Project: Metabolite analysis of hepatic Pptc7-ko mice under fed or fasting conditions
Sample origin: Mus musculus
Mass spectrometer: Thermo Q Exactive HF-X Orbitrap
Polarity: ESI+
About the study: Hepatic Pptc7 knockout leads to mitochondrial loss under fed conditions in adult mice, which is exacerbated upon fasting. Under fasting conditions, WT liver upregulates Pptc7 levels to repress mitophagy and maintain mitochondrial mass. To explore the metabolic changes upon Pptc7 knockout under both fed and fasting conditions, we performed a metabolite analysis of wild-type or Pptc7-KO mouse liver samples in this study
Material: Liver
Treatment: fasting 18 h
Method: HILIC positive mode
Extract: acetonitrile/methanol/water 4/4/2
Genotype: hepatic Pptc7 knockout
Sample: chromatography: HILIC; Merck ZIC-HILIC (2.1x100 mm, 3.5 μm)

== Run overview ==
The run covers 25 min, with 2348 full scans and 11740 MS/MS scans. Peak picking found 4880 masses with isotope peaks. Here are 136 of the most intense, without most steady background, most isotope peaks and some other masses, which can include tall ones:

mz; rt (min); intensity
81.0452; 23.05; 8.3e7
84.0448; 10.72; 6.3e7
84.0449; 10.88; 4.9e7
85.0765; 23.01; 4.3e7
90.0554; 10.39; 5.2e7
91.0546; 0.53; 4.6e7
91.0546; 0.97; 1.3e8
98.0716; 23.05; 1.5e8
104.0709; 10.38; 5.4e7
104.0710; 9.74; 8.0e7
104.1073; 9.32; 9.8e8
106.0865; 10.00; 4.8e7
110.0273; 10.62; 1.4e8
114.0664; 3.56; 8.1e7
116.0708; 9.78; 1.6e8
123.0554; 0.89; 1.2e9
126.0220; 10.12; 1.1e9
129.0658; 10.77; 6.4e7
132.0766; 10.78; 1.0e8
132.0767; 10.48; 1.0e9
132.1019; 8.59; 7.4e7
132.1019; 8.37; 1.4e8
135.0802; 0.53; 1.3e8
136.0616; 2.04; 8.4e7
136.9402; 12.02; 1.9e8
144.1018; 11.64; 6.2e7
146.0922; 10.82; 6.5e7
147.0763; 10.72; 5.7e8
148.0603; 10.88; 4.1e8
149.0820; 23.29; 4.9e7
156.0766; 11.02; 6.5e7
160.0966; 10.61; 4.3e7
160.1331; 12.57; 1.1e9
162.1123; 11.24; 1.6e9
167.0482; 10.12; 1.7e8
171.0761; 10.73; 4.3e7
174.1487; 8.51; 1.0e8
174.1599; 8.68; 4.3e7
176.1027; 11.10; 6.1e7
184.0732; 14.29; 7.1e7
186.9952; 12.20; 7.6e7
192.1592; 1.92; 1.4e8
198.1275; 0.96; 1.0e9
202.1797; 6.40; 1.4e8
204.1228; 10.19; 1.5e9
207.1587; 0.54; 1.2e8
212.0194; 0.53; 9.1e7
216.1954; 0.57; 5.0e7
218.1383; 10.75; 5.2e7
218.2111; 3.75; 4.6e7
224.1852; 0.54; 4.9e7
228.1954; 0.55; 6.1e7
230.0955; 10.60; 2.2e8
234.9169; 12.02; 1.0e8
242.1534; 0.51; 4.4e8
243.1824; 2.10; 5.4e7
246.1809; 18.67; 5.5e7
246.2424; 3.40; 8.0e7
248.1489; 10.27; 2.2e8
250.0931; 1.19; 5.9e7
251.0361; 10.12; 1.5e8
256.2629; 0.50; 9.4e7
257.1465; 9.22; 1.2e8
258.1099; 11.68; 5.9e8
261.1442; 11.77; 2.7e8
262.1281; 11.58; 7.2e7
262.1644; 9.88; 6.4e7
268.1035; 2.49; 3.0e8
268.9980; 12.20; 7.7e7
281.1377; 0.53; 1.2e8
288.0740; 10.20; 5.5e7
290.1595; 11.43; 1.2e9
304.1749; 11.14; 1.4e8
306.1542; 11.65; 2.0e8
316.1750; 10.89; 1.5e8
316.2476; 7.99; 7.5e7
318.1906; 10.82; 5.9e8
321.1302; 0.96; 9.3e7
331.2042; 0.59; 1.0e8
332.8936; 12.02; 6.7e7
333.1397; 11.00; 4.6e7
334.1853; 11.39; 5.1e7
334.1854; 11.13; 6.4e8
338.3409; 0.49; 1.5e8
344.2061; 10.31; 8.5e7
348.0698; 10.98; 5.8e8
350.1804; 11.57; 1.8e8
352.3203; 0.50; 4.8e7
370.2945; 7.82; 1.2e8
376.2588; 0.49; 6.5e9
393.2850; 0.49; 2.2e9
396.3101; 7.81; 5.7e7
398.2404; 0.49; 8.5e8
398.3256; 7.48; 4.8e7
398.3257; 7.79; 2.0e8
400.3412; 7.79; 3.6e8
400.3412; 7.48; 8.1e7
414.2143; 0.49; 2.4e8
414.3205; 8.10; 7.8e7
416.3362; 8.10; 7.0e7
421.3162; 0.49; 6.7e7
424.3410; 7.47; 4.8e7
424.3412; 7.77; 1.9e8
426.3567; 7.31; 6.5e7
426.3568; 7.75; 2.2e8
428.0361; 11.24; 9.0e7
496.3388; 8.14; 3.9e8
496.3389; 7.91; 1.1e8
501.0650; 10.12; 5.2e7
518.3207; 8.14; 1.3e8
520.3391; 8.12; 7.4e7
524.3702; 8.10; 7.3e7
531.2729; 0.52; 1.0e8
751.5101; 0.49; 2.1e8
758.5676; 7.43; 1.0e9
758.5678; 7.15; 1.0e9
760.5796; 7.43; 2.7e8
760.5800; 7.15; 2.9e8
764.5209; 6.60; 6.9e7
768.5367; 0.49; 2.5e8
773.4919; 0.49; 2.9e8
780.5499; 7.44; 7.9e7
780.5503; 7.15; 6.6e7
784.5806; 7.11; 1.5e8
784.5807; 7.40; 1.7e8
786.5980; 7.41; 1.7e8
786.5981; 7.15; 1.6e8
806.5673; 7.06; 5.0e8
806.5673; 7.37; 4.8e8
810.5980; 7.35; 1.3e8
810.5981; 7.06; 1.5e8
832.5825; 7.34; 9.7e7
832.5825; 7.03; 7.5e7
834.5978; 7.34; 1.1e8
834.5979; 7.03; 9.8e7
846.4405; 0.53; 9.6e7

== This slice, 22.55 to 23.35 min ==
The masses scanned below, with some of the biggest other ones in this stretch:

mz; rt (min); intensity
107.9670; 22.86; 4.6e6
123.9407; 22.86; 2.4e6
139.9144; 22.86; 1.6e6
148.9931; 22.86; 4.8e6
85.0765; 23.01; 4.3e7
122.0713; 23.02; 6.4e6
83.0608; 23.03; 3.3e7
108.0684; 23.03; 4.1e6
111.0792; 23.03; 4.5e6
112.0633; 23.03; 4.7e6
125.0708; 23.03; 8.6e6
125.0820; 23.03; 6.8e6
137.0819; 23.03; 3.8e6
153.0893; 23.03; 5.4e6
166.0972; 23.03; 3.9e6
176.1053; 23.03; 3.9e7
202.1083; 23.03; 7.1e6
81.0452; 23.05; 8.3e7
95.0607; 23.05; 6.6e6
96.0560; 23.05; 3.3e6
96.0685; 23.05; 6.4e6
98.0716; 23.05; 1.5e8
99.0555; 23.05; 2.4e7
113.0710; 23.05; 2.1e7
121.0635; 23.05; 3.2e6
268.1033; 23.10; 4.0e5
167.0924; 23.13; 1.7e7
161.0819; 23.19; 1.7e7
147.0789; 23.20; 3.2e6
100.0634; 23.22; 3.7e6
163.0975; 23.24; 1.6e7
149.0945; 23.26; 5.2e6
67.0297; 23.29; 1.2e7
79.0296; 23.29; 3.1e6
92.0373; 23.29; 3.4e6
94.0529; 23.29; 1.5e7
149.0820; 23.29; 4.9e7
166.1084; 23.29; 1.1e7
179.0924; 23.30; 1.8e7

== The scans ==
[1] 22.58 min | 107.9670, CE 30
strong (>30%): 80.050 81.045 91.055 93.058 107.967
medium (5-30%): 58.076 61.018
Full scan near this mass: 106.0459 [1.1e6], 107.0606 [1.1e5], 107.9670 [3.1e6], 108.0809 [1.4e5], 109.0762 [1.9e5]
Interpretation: Not annotated.

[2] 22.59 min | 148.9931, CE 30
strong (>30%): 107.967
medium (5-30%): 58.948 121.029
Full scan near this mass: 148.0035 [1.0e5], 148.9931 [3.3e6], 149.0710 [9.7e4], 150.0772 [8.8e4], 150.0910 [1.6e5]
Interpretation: Reads as inorganic or metal-containing ion. This scan alone may not settle the call.

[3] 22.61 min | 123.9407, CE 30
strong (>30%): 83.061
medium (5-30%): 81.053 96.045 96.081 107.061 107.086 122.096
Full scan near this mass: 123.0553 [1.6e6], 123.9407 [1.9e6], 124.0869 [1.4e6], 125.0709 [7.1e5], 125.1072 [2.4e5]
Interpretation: No annotation.

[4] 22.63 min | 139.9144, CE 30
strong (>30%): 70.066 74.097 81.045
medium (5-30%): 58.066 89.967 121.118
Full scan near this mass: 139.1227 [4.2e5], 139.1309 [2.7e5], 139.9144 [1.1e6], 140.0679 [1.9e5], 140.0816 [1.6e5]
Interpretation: Not annotated.

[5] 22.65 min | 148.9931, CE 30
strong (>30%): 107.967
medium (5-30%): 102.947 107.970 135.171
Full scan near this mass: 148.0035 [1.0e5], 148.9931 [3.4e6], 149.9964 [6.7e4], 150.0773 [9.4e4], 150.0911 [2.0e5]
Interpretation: Reads as inorganic or metal-containing ion. This scan alone may not settle the call.

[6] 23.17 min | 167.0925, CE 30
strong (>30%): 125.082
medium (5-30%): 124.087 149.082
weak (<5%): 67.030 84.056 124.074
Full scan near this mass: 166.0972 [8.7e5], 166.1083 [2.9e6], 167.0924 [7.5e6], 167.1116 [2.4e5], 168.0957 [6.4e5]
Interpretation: Fragment formulas: 149.082 C7H9N4+, 125.082 C5H9N4+, 124.087 C6H10N3+. Ion C7H11N4O+, likely [M+H]+ of C7H10N4O; structure open.
Ranked candidates for C7H10N4O [M+H]+:
- CC(=O)Nc1nc(C)nc(C)n1 (in silico) (6%)
- CC(=O)Nc1nnc(C)c(C)n1 (in silico) (5%)
- N-[6-(methylamino)pyrimidin-4-yl]acetamide, CNc1cc(NC(C)=O)ncn1 (4%)
- other (85%)

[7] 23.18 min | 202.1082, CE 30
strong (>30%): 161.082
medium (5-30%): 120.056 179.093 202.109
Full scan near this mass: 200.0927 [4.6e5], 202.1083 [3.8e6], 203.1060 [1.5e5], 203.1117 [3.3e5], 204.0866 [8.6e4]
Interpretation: Composition C10H12N5+; not identified further.

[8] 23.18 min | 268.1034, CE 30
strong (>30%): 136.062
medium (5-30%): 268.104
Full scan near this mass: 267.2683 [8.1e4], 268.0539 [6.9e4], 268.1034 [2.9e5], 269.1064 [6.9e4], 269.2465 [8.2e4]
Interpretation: [M+H]+ of C10H13N5O4: Adenosine, Nc1ncnc2c1ncn2C1OC(CO)C(O)C1O.
Ranked candidates for C10H13N5O4 [M+H]+:
- Adenosine, Nc1ncnc2c1ncn2C1OC(CO)C(O)C1O (90%)
- other (10%)

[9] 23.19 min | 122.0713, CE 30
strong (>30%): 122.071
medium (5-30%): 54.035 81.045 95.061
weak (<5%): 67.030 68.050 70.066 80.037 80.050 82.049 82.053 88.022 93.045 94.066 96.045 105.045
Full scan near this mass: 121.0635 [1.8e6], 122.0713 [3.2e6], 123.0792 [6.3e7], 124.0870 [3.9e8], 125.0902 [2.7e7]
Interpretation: Composition C6H8N3+; not identified further.

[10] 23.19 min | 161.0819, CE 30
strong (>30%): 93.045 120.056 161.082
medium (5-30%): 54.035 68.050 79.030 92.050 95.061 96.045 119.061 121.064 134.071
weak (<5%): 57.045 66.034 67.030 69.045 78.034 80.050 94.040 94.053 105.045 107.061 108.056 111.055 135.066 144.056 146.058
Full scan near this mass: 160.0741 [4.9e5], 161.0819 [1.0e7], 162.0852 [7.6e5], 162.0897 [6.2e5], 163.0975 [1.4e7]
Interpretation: Peaks explained: 120.056 C6H6N3+, 93.045 C5H5N2+. Composition C8H9N4+; not identified further.

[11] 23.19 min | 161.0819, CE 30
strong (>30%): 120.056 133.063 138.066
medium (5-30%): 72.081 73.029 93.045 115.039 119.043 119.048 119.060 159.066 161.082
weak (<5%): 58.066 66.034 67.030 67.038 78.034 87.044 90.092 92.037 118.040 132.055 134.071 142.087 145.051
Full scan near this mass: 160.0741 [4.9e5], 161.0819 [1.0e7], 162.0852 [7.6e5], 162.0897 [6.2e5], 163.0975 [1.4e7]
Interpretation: Composition C8H9N4+; not identified further.

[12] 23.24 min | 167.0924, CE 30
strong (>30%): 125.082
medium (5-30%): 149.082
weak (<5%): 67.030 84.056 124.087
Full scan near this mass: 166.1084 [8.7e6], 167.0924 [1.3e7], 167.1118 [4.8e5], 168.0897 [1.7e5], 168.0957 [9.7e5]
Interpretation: Ion C7H11N4O+, likely [M+H]+ of C7H10N4O; structure open.

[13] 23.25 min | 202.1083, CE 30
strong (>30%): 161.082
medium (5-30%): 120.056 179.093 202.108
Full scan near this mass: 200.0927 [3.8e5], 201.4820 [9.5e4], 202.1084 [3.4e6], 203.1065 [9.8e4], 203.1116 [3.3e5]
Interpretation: Composition C10H12N5+; not identified further.

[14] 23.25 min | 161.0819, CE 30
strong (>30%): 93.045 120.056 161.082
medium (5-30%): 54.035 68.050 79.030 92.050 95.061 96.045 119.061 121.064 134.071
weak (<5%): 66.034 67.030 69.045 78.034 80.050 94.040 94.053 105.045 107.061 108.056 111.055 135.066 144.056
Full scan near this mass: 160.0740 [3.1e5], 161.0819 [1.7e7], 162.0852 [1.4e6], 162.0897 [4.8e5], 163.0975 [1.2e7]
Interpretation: Fragment formulas: 120.056 C6H6N3+, 119.061 C7H7N2+, 93.045 C5H5N2+, 68.050 C4H6N+. Composition C8H9N4+; not identified further.

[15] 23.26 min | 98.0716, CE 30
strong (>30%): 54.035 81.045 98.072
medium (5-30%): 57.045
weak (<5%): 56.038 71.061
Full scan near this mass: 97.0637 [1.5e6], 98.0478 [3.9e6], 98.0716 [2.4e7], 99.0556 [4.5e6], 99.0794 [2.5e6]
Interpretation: Composition C4H8N3+; not identified further.

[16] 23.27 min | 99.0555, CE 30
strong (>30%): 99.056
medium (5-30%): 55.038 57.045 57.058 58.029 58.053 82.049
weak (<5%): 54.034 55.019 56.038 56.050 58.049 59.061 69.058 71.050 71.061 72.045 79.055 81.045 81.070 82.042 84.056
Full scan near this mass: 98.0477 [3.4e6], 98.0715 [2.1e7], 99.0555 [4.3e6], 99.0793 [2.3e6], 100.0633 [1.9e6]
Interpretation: Composition C4H7N2O+; not identified further. May be an in-source fragment.

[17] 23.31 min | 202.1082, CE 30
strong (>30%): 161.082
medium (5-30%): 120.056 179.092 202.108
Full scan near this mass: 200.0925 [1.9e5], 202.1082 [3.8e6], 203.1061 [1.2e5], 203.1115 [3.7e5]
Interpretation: Fragment formulas: 161.082 C8H9N4+, 120.056 C6H6N3+. Composition C10H12N5+; not identified further.

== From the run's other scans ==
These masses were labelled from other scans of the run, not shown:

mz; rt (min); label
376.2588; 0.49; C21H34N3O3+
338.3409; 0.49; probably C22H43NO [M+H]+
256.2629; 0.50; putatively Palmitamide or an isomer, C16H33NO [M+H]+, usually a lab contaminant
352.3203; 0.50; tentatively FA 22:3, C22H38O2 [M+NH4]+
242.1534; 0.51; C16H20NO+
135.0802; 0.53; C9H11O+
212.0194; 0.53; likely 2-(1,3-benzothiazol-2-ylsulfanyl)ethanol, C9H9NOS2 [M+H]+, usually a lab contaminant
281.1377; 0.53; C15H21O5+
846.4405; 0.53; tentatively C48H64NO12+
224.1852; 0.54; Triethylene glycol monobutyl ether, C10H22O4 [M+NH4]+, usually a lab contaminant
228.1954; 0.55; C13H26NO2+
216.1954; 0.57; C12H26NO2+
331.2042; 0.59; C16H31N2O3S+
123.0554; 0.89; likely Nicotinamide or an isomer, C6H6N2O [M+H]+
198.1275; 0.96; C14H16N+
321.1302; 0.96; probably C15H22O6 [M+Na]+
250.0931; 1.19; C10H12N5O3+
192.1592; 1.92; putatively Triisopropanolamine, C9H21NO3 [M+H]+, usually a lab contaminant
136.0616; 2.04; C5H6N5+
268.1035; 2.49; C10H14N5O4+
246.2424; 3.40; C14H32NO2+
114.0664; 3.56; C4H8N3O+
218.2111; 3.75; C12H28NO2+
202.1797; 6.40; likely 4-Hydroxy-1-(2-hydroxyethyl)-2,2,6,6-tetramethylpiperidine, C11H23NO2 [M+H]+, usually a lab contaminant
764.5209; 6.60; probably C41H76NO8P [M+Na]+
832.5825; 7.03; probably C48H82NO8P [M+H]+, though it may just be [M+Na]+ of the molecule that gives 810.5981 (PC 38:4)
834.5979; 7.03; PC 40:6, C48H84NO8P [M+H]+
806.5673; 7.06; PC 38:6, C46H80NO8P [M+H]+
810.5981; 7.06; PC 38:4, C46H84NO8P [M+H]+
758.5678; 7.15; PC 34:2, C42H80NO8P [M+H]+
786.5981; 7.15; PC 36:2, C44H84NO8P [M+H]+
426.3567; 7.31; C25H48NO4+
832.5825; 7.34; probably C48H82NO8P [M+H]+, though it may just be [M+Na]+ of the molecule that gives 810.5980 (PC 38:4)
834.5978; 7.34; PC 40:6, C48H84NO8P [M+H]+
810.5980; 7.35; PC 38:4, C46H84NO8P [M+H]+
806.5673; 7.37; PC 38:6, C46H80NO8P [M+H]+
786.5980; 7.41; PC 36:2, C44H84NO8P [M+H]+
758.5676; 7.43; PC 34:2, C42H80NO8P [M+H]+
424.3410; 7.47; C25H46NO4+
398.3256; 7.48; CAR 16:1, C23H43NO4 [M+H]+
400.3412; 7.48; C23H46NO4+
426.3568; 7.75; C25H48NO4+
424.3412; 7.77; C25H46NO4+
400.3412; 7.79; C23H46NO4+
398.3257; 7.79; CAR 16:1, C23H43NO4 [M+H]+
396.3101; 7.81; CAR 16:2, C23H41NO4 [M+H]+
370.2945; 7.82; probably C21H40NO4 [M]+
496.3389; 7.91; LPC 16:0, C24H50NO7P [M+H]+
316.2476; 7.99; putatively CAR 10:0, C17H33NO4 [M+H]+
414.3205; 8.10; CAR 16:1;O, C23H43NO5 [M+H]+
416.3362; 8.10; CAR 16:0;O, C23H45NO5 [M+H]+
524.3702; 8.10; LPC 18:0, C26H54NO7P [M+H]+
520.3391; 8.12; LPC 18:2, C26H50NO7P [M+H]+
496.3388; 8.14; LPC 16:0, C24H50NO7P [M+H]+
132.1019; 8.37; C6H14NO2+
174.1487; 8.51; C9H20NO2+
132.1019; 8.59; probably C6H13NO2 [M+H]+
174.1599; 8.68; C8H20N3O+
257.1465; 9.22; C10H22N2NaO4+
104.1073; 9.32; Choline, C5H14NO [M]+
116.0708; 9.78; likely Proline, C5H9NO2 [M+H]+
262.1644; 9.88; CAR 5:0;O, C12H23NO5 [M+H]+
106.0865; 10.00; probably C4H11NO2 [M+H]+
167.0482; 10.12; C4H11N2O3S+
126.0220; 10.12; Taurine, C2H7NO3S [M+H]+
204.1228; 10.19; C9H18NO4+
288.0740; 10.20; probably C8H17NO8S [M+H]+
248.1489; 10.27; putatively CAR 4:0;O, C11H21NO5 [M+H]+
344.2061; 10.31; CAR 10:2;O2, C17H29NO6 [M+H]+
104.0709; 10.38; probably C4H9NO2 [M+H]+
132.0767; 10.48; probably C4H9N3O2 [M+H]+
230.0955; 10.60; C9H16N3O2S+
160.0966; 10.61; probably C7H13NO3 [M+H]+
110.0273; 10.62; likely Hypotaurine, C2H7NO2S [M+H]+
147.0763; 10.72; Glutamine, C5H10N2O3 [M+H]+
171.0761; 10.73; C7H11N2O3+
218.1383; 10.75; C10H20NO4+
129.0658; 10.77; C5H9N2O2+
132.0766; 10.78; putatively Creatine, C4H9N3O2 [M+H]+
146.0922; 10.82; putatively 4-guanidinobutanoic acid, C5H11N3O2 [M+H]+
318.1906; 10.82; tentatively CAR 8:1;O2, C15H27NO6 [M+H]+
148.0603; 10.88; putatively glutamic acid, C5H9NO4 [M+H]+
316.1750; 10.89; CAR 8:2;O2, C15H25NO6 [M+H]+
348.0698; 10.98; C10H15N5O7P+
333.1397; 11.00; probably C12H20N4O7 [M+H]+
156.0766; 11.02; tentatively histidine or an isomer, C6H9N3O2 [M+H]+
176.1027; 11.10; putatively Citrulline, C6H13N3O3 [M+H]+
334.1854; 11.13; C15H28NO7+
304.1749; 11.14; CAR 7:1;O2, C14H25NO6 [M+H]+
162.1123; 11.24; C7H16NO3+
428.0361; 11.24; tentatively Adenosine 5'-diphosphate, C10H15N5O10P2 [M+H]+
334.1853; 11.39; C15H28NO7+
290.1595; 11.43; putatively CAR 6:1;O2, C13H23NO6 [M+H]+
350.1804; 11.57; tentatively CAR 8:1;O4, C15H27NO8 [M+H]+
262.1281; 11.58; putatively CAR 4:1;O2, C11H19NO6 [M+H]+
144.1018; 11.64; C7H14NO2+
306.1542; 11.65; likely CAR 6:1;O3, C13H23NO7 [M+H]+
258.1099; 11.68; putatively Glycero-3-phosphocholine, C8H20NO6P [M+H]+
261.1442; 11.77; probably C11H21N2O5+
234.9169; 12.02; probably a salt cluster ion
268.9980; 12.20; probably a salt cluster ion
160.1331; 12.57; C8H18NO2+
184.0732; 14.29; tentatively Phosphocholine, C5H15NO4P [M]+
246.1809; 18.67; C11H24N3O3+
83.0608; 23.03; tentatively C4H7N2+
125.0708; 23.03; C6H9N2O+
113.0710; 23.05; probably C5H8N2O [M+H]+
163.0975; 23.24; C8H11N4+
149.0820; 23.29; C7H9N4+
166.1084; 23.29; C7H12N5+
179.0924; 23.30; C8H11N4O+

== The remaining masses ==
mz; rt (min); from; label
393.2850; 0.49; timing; probably [M+NH4]+ of the molecule that gives 376.2588 (C21H33N3O3)
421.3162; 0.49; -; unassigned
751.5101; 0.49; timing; probably [2M+H]+ of the molecule that gives 376.2588 (C21H33N3O3)
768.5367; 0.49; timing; probably [2M+NH4]+ of the molecule that gives 376.2588 (C21H33N3O3)
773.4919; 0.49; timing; probably [2M+Na]+ of the molecule that gives 376.2588 (C21H33N3O3)
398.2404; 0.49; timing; probably [M+Na]+ of the molecule that gives 376.2588 (C21H33N3O3)
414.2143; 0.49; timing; probably [M+K]+ of the molecule that gives 376.2588 (C21H33N3O3)
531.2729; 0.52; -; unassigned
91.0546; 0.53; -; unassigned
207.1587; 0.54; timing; probably [M+H]+ of the molecule that gives 224.1852 (Triethylene glycol monobutyl ether), usually a lab contaminant
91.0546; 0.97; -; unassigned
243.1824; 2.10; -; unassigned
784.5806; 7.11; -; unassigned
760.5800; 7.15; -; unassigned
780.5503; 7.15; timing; probably [M+Na]+ of the molecule that gives 758.5678 (PC 34:2)
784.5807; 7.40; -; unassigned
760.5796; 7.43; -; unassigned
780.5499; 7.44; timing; probably [M+Na]+ of the molecule that gives 758.5676 (PC 34:2)
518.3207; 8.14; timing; probably [M+Na]+ of the molecule that gives 496.3388 (LPC 16:0)
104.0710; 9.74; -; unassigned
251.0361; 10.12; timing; probably [2M+H]+ of the molecule that gives 126.0220 (Taurine)
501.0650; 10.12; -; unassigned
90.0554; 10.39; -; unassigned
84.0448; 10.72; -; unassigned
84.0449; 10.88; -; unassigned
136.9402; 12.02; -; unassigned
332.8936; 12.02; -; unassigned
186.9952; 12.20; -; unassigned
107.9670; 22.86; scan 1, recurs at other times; unassigned (perhaps background, or a peak's tail)
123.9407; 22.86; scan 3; unassigned
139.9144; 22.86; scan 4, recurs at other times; unassigned (perhaps background, or a peak's tail)
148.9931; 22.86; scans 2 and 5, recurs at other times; probably an inorganic or metal-containing ion (perhaps background, or a peak's tail)
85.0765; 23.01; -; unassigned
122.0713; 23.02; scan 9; C6H8N3+
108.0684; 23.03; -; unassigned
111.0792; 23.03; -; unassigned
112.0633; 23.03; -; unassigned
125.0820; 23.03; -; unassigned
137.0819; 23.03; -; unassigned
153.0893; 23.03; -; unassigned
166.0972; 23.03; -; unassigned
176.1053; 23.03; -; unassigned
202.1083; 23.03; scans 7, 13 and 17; C10H12N5+
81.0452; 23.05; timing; probably an in-source fragment of the molecule that gives 98.0716 (C4H8N3+)
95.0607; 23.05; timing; probably an in-source fragment of the molecule that gives 122.0713 (C6H8N3+)
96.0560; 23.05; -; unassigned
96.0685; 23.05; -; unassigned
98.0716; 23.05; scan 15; C4H8N3+
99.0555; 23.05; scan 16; probably C4H7N2O+
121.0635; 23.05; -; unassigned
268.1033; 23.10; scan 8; Adenosine, C10H13N5O4 [M+H]+
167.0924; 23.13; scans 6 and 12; probably C7H10N4O [M+H]+
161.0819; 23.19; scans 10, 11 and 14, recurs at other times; C8H9N4+ (perhaps background, or a peak's tail)
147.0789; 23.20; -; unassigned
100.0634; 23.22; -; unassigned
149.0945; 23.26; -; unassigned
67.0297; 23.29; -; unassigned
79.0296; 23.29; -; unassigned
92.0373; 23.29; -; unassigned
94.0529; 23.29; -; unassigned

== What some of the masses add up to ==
- At 0.49 min, 7 masses probably come from one molecule, C21H33N3O3: 376.2588 [M+H]+, 398.2404 [M+Na]+, 393.2850 [M+NH4]+, 414.2143 [M+K]+, 751.5101 [2M+H]+, 773.4919 [2M+Na]+ and 768.5367 [2M+NH4]+.
- At 0.54 min, 2 masses probably come from one molecule, Triethylene glycol monobutyl ether (C10H22O4), usually a lab contaminant: 224.1852 [M+NH4]+ and 207.1587 [M+H]+.
- At 7.15 min, 2 masses probably come from one molecule, PC 34:2 (C42H80NO8P): 758.5678 [M+H]+ and 780.5503 [M+Na]+.
- At 7.43 min, 2 masses probably come from one molecule, PC 34:2 (C42H80NO8P): 758.5676 [M+H]+ and 780.5499 [M+Na]+.
- At 8.14 min, 2 masses probably come from one molecule, LPC 16:0 (C24H50NO7P): 496.3388 [M+H]+ and 518.3207 [M+Na]+.
- At 10.12 min, 2 masses probably come from one molecule, Taurine (C2H7NO3S): 126.0220 [M+H]+ and 251.0361 [2M+H]+.